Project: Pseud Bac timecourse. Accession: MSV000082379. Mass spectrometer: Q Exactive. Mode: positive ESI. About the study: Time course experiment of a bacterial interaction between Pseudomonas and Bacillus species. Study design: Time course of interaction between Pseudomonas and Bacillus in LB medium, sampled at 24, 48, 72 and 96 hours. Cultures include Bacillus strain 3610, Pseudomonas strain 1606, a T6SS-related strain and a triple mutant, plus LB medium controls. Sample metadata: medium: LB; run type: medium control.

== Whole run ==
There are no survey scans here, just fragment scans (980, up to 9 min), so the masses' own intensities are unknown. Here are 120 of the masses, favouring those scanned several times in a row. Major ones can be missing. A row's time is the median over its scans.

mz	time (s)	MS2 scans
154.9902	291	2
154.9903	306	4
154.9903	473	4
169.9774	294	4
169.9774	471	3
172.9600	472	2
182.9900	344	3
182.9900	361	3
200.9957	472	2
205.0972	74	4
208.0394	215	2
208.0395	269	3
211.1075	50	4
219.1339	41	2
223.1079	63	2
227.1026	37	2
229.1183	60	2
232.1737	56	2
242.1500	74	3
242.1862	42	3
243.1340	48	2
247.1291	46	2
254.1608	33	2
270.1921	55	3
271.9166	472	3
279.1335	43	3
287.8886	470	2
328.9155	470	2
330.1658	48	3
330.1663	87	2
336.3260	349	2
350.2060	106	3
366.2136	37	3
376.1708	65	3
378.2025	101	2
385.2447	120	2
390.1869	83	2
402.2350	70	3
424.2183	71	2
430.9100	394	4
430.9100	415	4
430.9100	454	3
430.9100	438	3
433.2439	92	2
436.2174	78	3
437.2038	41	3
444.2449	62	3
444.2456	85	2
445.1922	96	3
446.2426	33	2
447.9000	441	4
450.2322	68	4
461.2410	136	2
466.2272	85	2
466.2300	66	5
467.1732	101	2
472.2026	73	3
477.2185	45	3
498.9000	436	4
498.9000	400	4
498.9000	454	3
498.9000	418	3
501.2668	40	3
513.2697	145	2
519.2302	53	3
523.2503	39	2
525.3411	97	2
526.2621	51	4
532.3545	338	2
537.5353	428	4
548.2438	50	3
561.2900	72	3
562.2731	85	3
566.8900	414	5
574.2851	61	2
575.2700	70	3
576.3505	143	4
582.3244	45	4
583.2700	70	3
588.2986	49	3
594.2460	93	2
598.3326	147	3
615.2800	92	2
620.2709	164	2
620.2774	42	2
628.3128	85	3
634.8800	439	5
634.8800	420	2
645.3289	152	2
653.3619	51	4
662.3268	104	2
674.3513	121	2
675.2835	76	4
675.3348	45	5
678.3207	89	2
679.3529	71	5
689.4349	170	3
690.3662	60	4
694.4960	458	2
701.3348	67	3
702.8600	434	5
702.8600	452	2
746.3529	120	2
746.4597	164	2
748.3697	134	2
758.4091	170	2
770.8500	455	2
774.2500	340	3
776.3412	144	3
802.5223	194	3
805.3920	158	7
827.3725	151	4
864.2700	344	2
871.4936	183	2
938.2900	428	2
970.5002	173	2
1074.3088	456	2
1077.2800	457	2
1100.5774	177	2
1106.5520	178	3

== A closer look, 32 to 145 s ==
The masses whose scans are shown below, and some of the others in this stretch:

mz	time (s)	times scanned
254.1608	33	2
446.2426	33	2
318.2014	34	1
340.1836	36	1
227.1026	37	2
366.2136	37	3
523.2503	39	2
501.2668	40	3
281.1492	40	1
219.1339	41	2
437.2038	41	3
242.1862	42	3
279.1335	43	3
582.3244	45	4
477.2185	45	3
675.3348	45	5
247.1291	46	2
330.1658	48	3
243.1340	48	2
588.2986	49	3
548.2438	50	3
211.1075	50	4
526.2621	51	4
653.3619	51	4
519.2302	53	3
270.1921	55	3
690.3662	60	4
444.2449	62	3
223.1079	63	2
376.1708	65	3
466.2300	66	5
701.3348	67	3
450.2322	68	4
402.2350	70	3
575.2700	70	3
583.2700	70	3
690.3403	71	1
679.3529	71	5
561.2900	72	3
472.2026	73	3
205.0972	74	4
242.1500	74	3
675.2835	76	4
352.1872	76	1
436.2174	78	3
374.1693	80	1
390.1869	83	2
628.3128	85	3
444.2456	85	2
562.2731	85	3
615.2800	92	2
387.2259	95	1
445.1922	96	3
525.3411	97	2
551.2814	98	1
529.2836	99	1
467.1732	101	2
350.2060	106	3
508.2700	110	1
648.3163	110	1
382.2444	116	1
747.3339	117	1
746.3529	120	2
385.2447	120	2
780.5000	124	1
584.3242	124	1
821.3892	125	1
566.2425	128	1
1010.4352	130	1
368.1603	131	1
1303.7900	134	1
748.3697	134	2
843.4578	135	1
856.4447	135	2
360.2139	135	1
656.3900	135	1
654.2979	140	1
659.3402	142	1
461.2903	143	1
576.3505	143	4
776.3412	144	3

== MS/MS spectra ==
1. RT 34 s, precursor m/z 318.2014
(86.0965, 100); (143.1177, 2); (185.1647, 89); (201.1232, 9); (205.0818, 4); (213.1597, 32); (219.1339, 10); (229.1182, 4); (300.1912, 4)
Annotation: Tentatively Ile-Ser-Val, CCC(C)C(N)C(=O)NC(CO)C(=O)NC(C(=O)O)C(C)C or a related isomer (C14H27N3O5, [M+H]+). Class: Polypeptides.
Annotated peaks: m/z 86.0965 C5H12N+; m/z 185.1647 C10H21N2O+; m/z 201.1232 C9H17N2O3+; m/z 213.1597 C11H21N2O2+; m/z 219.1339 C9H19N2O4+ loss of C5H9NO; m/z 229.1182 C10H17N2O4+ loss of C4H11NO; m/z 300.1912 C14H26N3O4+ loss of H2O

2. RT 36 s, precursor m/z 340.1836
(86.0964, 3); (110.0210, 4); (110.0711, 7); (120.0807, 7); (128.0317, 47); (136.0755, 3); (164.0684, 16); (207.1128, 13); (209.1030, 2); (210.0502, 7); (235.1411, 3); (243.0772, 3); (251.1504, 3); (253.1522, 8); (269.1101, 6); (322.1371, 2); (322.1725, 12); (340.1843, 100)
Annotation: Elutes with scan 1, and together they fit one molecule, C14H27N3O5, as [M+H]+ there and [M+Na]+ here. The ion is then C14H27N3NaO5+.
Annotated peaks: m/z 86.0964 C5H12N+; m/z 110.0210 C3H5NNaO2+; m/z 110.0711 C5H8N3+; m/z 120.0807 C8H10N+; m/z 128.0317 C3H7NNaO3+; m/z 136.0755 C8H10NO+; m/z 164.0684 C7H11NNaO2+; m/z 207.1128 C11H15N2O2+; m/z 235.1411 C11H20N2NaO2+; m/z 253.1522 C11H22N2NaO3+ loss of C3H5NO2; m/z 269.1101 C10H18N2NaO5+ loss of C4H9N; m/z 322.1725 C14H25N3NaO4+ loss of H2O; m/z 340.1843 precursor

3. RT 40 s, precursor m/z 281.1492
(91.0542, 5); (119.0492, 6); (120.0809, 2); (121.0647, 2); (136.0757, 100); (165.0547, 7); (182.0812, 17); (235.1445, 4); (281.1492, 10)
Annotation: Likely formula C14H20N2O4 ([M+H]+, ion C14H21N2O4+). Class: Carboxylic acids and derivatives.
Annotated peaks: m/z 91.0542 C7H7+; m/z 119.0492 C8H7O+; m/z 136.0757 C8H10NO+; m/z 165.0547 C9H9O3+; m/z 182.0812 C9H12NO3+ loss of C5H9NO; m/z 281.1492 precursor
Structure candidates for C14H20N2O4 [M+H]+, most likely first: 13% Val-Tyr, CC(C)C(N)C(=O)NC(Cc1ccc(O)cc1)C(=O)O; 9% 2-(5-aminopentanoylamino)-3-(4-hydroxyphenyl)propanoic acid, NCCCCC(=O)NC(Cc1ccc(O)cc1)C(=O)O; 6% Tyrosyl-Valine, CC(C)C(NC(=O)C(N)Cc1ccc(O)cc1)C(=O)O; 72% not listed

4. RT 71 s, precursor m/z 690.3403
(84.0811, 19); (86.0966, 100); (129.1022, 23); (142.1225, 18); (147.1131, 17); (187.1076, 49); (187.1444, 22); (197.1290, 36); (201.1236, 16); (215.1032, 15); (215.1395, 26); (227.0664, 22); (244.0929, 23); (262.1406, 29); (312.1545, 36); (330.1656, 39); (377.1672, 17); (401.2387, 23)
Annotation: Low-mass fragments fit 147.1131 C6H15N2O2+, 142.1225 C8H16NO+, 129.1022 C6H13N2O+, 86.0966 C5H12N+, 84.0811 C5H10N+. Formula: undetermined. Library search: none.

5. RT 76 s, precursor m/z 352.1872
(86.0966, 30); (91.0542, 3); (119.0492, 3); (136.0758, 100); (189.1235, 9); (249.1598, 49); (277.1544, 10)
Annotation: Tentatively Tyr-Leu-Gly, CC(C)CC(NC(=O)C(N)Cc1ccc(O)cc1)C(=O)NCC(=O)O or a related isomer (C17H25N3O5, [M+H]+).
Annotated peaks: m/z 86.0966 C5H12N+; m/z 136.0758 C8H10NO+; m/z 189.1235 C8H17N2O3+; m/z 249.1598 C14H21N2O2+; m/z 277.1544 C15H21N2O3+ loss of C2H5NO2
Structure candidates for C17H25N3O5 [M+H]+, most likely first: 40% Tyr-Leu-Gly, CC(C)CC(NC(=O)C(N)Cc1ccc(O)cc1)C(=O)NCC(=O)O; 11% Tyr-Ile-Gly, CCC(C)C(NC(=O)C(N)Cc1ccc(O)cc1)C(=O)NCC(=O)O; 49% not listed

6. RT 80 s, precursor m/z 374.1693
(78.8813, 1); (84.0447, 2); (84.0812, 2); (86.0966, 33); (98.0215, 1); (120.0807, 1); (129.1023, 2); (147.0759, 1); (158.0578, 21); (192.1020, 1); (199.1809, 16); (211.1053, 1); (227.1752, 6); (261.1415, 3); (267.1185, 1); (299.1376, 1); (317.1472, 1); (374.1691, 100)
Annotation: Comes out with scan 5, and together they fit one molecule, C17H25N3O5, as [M+H]+ there and [M+Na]+ here. Tentatively Tyr-Leu-Gly, CC(C)CC(NC(=O)C(N)Cc1ccc(O)cc1)C(=O)NCC(=O)O or a related isomer (C17H25N3O5, [M+Na]+).
Annotated peaks: m/z 84.0447 C4H6NO+; m/z 84.0812 C5H10N+; m/z 86.0966 C5H12N+; m/z 98.0215 C2H5NNaO2+; m/z 129.1023 C6H13N2O+; m/z 158.0578 C8H9NNaO+; m/z 199.1809 C11H23N2O+; m/z 211.1053 C8H16N2NaO3+; m/z 227.1752 C12H23N2O2+; m/z 299.1376 C15H20N2NaO3+ loss of C2H5NO2; m/z 317.1472 C15H22N2NaO4+ loss of C2H3NO; m/z 374.1691 precursor
Structure candidates for C17H25N3O5 [M+Na]+, most likely first: 10% Tyr-Leu-Gly, CC(C)CC(NC(=O)C(N)Cc1ccc(O)cc1)C(=O)NCC(=O)O; 90% not listed

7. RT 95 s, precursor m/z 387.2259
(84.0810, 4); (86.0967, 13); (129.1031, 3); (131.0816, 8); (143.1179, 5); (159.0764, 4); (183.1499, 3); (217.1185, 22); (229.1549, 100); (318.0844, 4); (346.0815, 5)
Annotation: Likely formula C17H30N4O6 ([M+H]+, ion C17H31N4O6+).
Annotated peaks: m/z 86.0967 C5H12N+; m/z 131.0816 C5H11N2O2+; m/z 143.1179 C7H15N2O+; m/z 217.1185 C9H17N2O4+; m/z 229.1549 C11H21N2O3+

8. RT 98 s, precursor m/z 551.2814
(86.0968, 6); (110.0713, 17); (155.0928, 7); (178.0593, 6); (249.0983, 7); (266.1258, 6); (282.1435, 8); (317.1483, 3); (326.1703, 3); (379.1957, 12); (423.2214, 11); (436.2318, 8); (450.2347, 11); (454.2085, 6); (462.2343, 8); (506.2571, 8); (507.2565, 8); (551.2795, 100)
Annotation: Low-mass fragments fit 155.0928 C6H11N4O+, 110.0713 C5H8N3+, 86.0968 C5H12N+. Formula: undetermined. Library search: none.

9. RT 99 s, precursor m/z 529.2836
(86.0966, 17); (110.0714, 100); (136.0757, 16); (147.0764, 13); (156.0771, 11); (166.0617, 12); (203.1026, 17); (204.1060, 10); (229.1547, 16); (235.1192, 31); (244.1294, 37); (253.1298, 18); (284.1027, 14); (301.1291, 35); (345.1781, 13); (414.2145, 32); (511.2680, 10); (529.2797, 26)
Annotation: Low-mass fragments fit 156.0771 C6H10N3O2+, 147.0764 C5H11N2O3+, 136.0757 C8H10NO+, 110.0714 C5H8N3+, 86.0966 C5H12N+. Formula: undetermined. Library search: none.

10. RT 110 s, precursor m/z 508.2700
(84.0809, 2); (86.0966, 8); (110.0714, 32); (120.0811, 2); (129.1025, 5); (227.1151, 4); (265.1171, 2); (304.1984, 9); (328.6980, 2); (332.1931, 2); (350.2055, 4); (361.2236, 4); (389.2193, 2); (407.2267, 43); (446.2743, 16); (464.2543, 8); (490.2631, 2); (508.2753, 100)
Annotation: Low-mass fragments fit 129.1025 C6H13N2O+, 110.0714 C5H8N3+, 86.0966 C5H12N+, 84.0809 C5H10N+. Formula: undetermined. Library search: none.

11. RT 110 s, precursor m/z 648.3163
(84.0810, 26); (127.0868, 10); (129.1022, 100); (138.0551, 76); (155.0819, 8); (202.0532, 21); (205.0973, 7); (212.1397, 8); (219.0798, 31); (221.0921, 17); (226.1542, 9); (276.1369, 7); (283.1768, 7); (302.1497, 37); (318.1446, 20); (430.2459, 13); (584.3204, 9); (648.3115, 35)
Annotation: Low-mass fragments fit 155.0819 C7H11N2O2+, 138.0551 C7H8NO2+, 129.1022 C6H13N2O+, 127.0868 C6H11N2O+, 84.0810 C5H10N+. Formula: undetermined. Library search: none.

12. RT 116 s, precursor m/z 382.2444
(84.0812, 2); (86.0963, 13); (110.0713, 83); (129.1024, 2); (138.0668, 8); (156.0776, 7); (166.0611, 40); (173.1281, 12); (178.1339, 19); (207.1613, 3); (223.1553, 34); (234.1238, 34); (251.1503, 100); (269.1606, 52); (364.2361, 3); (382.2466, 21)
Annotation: Tentatively CCC(C)C(N)C(=O)NC(Cc1cnc[nH]1)C(=O)NC(CC(C)C)C(=O)O or a related isomer (C18H31N5O4, [M+H]+). Class: Polypeptides.
Annotated peaks: m/z 86.0963 C5H12N+; m/z 110.0713 C5H8N3+; m/z 138.0668 C6H8N3O+; m/z 156.0776 C6H10N3O2+; m/z 166.0611 C7H8N3O2+; m/z 173.1281 C8H17N2O2+; m/z 178.1339 C10H16N3+; m/z 223.1553 C11H19N4O+; m/z 234.1238 C12H16N3O2+; m/z 251.1503 C12H19N4O2+; m/z 269.1606 C12H21N4O3+; m/z 382.2466 precursor

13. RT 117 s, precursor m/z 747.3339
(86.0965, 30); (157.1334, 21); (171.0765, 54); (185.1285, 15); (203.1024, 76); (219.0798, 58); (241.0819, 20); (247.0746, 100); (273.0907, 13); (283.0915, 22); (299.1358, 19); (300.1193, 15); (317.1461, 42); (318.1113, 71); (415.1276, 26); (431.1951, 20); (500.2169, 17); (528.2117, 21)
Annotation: Likely formula C30H50N8O12S ([M+H]+, ion C30H51N8O12S+). This scan alone may not settle the call.
Annotated peaks: m/z 86.0965 C5H12N+; m/z 157.1334 C8H17N2O+; m/z 171.0765 C7H11N2O3+; m/z 185.1285 C9H17N2O2+; m/z 203.1024 C8H15N2O4+

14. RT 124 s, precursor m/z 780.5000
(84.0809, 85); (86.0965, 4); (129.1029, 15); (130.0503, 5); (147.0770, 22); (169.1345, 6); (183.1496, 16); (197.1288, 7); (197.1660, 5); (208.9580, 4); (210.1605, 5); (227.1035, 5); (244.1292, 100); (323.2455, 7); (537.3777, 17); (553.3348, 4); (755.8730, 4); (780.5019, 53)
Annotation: Low-mass fragments fit 147.0770 C5H11N2O3+, 130.0503 C5H8NO3+, 129.1029 C6H13N2O+, 84.0809 C5H10N+. Formula: undetermined. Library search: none.

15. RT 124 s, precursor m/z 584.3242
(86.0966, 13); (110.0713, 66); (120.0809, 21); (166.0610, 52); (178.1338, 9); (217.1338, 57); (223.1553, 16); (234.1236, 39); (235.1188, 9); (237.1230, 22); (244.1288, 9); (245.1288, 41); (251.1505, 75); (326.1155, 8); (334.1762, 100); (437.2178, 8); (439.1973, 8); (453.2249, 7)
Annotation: Low-mass fragments fit 120.0809 C8H10N+, 110.0713 C5H8N3+, 86.0966 C5H12N+. Formula: undetermined. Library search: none.

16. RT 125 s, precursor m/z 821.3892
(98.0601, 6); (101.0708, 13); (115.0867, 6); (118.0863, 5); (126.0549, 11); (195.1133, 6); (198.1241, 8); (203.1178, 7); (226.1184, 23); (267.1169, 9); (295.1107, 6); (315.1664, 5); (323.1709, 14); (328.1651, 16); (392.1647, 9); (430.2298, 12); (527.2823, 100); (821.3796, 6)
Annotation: Tentative composition C37H57N8O11S+.
Annotated peaks: m/z 98.0601 C5H8NO+; m/z 101.0708 C4H9N2O+; m/z 115.0867 C5H11N2O+; m/z 118.0863 C5H12NO2+; m/z 126.0549 C6H8NO2+; m/z 198.1241 C9H16N3O2+; m/z 203.1178 C12H15N2O+; m/z 226.1184 C10H16N3O3+; m/z 821.3796 precursor

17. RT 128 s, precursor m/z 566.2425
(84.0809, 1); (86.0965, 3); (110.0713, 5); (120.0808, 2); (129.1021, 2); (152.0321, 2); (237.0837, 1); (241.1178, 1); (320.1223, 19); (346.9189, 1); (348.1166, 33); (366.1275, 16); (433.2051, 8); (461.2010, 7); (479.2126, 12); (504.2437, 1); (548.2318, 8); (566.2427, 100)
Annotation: Tentative composition C27H37N5NaO5S+. This ion alone may not settle the call.
Annotated peaks: m/z 86.0965 C5H12N+; m/z 110.0713 C5H8N3+; m/z 120.0808 C8H10N+; m/z 129.1021 C6H13N2O+; m/z 152.0321 C5H7NNaO3+; m/z 348.1166 C20H18N3OS+; m/z 366.1275 C20H20N3O2S+; m/z 461.2010 C26H29N4O2S+; m/z 479.2126 C26H31N4O3S+; m/z 548.2318 C27H35N5NaO4S+ loss of H2O; m/z 566.2427 precursor

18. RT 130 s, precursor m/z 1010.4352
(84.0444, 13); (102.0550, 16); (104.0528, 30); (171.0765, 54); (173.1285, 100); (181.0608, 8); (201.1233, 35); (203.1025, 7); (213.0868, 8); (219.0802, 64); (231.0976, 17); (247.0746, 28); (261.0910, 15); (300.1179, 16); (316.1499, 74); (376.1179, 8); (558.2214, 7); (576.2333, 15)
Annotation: Low-mass fragments fit 173.1285 C8H17N2O2+, 171.0765 C7H11N2O3+, 102.0550 C4H8NO2+, 84.0444 C4H6NO+. Formula: undetermined. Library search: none.

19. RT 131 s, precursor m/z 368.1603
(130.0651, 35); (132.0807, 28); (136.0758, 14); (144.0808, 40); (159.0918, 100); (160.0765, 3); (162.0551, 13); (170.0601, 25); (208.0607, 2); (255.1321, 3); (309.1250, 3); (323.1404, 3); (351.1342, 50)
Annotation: [M+H]+ of C20H21N3O4; probably Tryptophyltyrosine, NC(Cc1c[nH]c2ccccc12)C(=O)NC(Cc1ccc(O)cc1)C(=O)O or a near isomer. Class: Carboxylic acids and derivatives.
Annotated peaks: m/z 130.0651 C9H8N+; m/z 132.0807 C9H10N+; m/z 136.0758 C8H10NO+; m/z 144.0808 C10H10N+; m/z 159.0918 C10H11N2+; m/z 162.0551 C9H8NO2+; m/z 170.0601 C11H8NO+; m/z 351.1342 C20H19N2O4+ loss of NH3

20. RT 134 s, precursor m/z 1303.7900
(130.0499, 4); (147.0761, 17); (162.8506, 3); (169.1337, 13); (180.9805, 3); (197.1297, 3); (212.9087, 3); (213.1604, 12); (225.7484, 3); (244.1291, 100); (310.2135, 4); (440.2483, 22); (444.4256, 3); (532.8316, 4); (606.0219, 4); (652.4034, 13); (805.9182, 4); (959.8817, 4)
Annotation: Low-mass fragments fit 169.1337 C9H17N2O+, 147.0761 C5H11N2O3+. Formula: undetermined. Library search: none.

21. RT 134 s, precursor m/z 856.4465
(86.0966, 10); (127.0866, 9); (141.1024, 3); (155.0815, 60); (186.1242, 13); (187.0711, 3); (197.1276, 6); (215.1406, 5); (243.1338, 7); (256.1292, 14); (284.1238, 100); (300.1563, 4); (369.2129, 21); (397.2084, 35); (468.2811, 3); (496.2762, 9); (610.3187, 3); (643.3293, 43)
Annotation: Low-mass fragments fit 155.0815 C7H11N2O2+, 127.0866 C6H11N2O+, 86.0966 C5H12N+. Formula: undetermined. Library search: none.

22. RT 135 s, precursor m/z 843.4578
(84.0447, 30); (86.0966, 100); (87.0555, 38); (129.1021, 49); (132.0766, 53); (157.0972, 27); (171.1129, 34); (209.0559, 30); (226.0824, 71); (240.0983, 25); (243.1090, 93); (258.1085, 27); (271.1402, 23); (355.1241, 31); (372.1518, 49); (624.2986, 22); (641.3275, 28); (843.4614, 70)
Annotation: Low-mass fragments fit 171.1129 C8H15N2O2+, 157.0972 C7H13N2O2+, 129.1021 C6H13N2O+, 87.0555 C3H7N2O+, 86.0966 C5H12N+, 84.0447 C4H6NO+. Formula: undetermined. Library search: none.

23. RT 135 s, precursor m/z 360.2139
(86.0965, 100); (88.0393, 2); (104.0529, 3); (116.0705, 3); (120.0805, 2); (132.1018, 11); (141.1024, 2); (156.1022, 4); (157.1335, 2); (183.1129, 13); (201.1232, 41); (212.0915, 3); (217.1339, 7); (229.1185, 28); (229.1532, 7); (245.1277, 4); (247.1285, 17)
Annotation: Likely formula C16H29N3O6 ([M+H]+, ion C16H30N3O6+).
Annotated peaks: m/z 86.0965 C5H12N+; m/z 132.1018 C6H14NO2+; m/z 183.1129 C9H15N2O2+; m/z 201.1232 C9H17N2O3+; m/z 217.1339 C13H17N2O+; m/z 229.1185 C10H17N2O4+; m/z 247.1285 C10H19N2O5+
Structure candidates for C16H29N3O6 [M+H]+, most likely first: 13% Ile-Asp-Ile, CCC(C)C(N)C(=O)NC(CC(=O)O)C(=O)NC(C(=O)O)C(C)CC; 8% Leu-Asp-Ile, CCC(C)C(NC(=O)C(CC(=O)O)NC(=O)C(N)CC(C)C)C(=O)O; 6% Ile-Asp-Leu, CCC(C)C(N)C(=O)NC(CC(=O)O)C(=O)NC(CC(C)C)C(=O)O; 6% Leu-Asp-Leu, CC(C)CC(N)C(=O)NC(CC(=O)O)C(=O)NC(CC(C)C)C(=O)O; 67% not listed

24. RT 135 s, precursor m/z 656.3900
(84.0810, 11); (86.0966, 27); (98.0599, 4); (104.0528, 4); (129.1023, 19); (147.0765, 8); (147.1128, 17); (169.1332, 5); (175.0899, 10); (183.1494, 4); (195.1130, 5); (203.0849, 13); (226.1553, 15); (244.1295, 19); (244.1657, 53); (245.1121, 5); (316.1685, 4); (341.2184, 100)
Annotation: Low-mass fragments fit 147.1128 C6H15N2O2+, 147.0765 C5H11N2O3+, 129.1023 C6H13N2O+, 86.0966 C5H12N+, 84.0810 C5H10N+. Formula: undetermined. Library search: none.

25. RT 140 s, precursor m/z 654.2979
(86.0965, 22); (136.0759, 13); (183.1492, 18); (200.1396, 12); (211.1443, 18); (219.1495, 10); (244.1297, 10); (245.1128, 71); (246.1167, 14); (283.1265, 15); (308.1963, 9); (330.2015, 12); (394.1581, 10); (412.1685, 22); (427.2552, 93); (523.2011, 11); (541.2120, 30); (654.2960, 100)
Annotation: Likely formula C27H45N5O12 ([M+Na]+, ion C27H45N5NaO12+). This ion alone may not settle the call.
Annotated peaks: m/z 86.0965 C5H12N+; m/z 136.0759 C8H10NO+; m/z 183.1492 C10H19N2O+; m/z 200.1396 C9H18N3O2+; m/z 211.1443 C11H19N2O2+; m/z 219.1495 C13H19N2O+; m/z 244.1297 C10H18N3O4+; m/z 245.1128 C10H17N2O5+; m/z 283.1265 C11H20N2NaO5+; m/z 308.1963 C16H26N3O3+; m/z 523.2011 C21H32N4NaO10+; m/z 654.2960 precursor

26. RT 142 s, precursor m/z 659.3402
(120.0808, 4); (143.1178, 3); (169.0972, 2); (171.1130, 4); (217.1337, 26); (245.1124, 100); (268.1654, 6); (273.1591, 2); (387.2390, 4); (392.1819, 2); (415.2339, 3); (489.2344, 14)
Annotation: [M+H]+ of C32H46N6O9; probably CC(NC(=O)C(N)C(C)C)C(=O)N1CCCC1C(=O)NC(Cc1ccccc1)C(=O)N1CCCC1C(=O)NC(CCC(=O)O)C(=O)O or a near isomer. Class: Carboxylic acids and derivatives.
Annotated peaks: m/z 217.1337 C13H17N2O+; m/z 245.1124 C10H17N2O5+; m/z 268.1654 C13H22N3O3+; m/z 489.2344 C24H33N4O7+

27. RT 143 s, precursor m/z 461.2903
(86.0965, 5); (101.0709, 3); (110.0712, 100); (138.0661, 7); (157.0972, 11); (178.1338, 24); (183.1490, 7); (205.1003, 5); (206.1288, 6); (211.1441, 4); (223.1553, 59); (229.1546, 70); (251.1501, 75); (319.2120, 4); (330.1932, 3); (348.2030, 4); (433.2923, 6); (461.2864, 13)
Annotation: Low-mass fragments fit 157.0972 C7H13N2O2+, 138.0661 C6H8N3O+, 110.0712 C5H8N3+, 86.0965 C5H12N+. Formula: undetermined. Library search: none.

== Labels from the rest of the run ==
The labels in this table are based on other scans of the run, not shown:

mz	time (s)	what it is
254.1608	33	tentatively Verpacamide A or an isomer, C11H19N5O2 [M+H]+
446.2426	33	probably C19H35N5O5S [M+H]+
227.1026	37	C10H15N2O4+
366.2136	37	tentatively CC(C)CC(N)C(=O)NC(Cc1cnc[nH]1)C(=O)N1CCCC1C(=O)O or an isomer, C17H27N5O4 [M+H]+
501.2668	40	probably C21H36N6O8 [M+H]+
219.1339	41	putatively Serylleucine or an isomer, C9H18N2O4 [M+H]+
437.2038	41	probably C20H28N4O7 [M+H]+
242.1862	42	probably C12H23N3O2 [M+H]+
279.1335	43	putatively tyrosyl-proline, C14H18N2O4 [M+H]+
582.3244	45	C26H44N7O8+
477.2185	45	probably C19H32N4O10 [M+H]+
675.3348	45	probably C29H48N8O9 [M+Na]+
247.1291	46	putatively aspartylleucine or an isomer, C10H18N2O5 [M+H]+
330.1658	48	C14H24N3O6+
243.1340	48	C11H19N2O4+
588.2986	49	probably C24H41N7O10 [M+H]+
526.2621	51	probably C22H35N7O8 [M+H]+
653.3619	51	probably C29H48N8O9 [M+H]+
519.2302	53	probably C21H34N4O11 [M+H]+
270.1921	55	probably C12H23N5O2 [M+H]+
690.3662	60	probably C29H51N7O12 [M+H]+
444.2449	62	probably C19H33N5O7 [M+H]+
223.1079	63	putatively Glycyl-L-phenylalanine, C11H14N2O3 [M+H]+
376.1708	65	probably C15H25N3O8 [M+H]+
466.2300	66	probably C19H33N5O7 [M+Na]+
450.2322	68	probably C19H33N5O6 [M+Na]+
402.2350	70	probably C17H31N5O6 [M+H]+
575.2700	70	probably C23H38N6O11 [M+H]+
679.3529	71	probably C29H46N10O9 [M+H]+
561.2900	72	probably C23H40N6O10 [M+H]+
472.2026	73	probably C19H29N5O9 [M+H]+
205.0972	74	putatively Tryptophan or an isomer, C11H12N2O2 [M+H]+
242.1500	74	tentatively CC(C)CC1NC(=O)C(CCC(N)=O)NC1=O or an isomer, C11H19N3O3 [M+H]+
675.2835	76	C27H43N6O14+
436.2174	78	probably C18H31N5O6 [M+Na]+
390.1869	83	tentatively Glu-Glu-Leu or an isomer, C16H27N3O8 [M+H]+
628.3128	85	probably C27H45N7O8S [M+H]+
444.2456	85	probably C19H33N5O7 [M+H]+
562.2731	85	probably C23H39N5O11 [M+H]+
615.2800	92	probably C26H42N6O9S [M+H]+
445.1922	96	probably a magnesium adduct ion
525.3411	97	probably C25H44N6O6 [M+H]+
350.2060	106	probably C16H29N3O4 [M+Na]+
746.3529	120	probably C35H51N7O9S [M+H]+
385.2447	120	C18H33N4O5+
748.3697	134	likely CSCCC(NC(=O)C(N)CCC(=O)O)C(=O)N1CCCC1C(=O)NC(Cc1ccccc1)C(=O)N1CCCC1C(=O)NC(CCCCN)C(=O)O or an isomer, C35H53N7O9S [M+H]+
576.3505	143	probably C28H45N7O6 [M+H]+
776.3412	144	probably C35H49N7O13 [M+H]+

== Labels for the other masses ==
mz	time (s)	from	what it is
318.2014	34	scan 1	tentatively Ile-Ser-Val or an isomer, C14H27N3O5 [M+H]+
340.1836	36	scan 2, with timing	probably [M+Na]+ of the molecule that gives 318.2014 (tentatively Ile-Ser-Val or an isomer)
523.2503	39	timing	probably [M+Na]+ of the molecule that gives 501.2668 (C21H36N6O8)
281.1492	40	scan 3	probably C14H20N2O4 [M+H]+
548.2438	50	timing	probably [M+Na]+ of the molecule that gives 526.2621 (C22H35N7O8)
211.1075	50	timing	probably [M+H-2H2O]+ of the molecule that gives 247.1291 (putatively aspartylleucine or an isomer)
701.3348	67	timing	probably [M+Na]+ of the molecule that gives 679.3529 (C29H46N10O9)
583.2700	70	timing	probably [M+Na]+ of the molecule that gives 561.2900 (C23H40N6O10)
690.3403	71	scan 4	unknown
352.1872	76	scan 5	tentatively Tyr-Leu-Gly or an isomer, C17H25N3O5 [M+H]+
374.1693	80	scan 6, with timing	probably [M+Na]+ of the molecule that gives 352.1872 (tentatively Tyr-Leu-Gly or an isomer)
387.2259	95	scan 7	probably C17H30N4O6 [M+H]+
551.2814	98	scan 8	unknown
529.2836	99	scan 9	unknown
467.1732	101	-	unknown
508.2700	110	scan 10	unknown
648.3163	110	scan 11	unknown
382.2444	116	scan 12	tentatively CCC(C)C(N)C(=O)NC(Cc1cnc[nH]1)C(=O)NC(CC(C)C)C(=O)O or an isomer, C18H31N5O4 [M+H]+
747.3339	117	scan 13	probably C30H50N8O12S [M+H]+
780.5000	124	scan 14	unknown
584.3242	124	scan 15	unknown
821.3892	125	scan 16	tentatively C37H57N8O11S+
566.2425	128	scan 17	tentatively C27H37N5NaO5S+
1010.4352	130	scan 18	unknown
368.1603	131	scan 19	likely Tryptophyltyrosine or an isomer, C20H21N3O4 [M+H]+
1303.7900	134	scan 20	unknown
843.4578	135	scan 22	unknown
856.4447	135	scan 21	unknown
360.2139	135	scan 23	probably C16H29N3O6 [M+H]+
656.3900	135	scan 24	unknown
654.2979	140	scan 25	probably C27H45N5O12 [M+Na]+
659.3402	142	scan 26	likely CC(NC(=O)C(N)C(C)C)C(=O)N1CCCC1C(=O)NC(Cc1ccccc1)C(=O)N1CCCC1C(=O)NC(CCC(=O)O)C(=O)O or an isomer, C32H46N6O9 [M+H]+
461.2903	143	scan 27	unknown

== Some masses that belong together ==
- At 34 s, 2 masses probably come from one molecule, tentatively Ile-Ser-Val or an isomer (C14H27N3O5): 318.2014 [M+H]+ and 340.1836 [M+Na]+.
- At 40 s, 2 masses probably come from one molecule, C21H36N6O8: 501.2668 [M+H]+ and 523.2503 [M+Na]+.
- At 46 s, 2 masses probably come from one molecule, putatively aspartylleucine or an isomer (C10H18N2O5): 247.1291 [M+H]+ and 211.1075 [M+H-2H2O]+.
- At 51 s, 2 masses probably come from one molecule, C22H35N7O8: 526.2621 [M+H]+ and 548.2438 [M+Na]+.
- At 71 s, 2 masses probably come from one molecule, C29H46N10O9: 679.3529 [M+H]+ and 701.3348 [M+Na]+.
- At 72 s, 2 masses probably come from one molecule, C23H40N6O10: 561.2900 [M+H]+ and 583.2700 [M+Na]+.
- At 76 s, 2 masses probably come from one molecule, tentatively Tyr-Leu-Gly or an isomer (C17H25N3O5): 352.1872 [M+H]+ and 374.1693 [M+Na]+.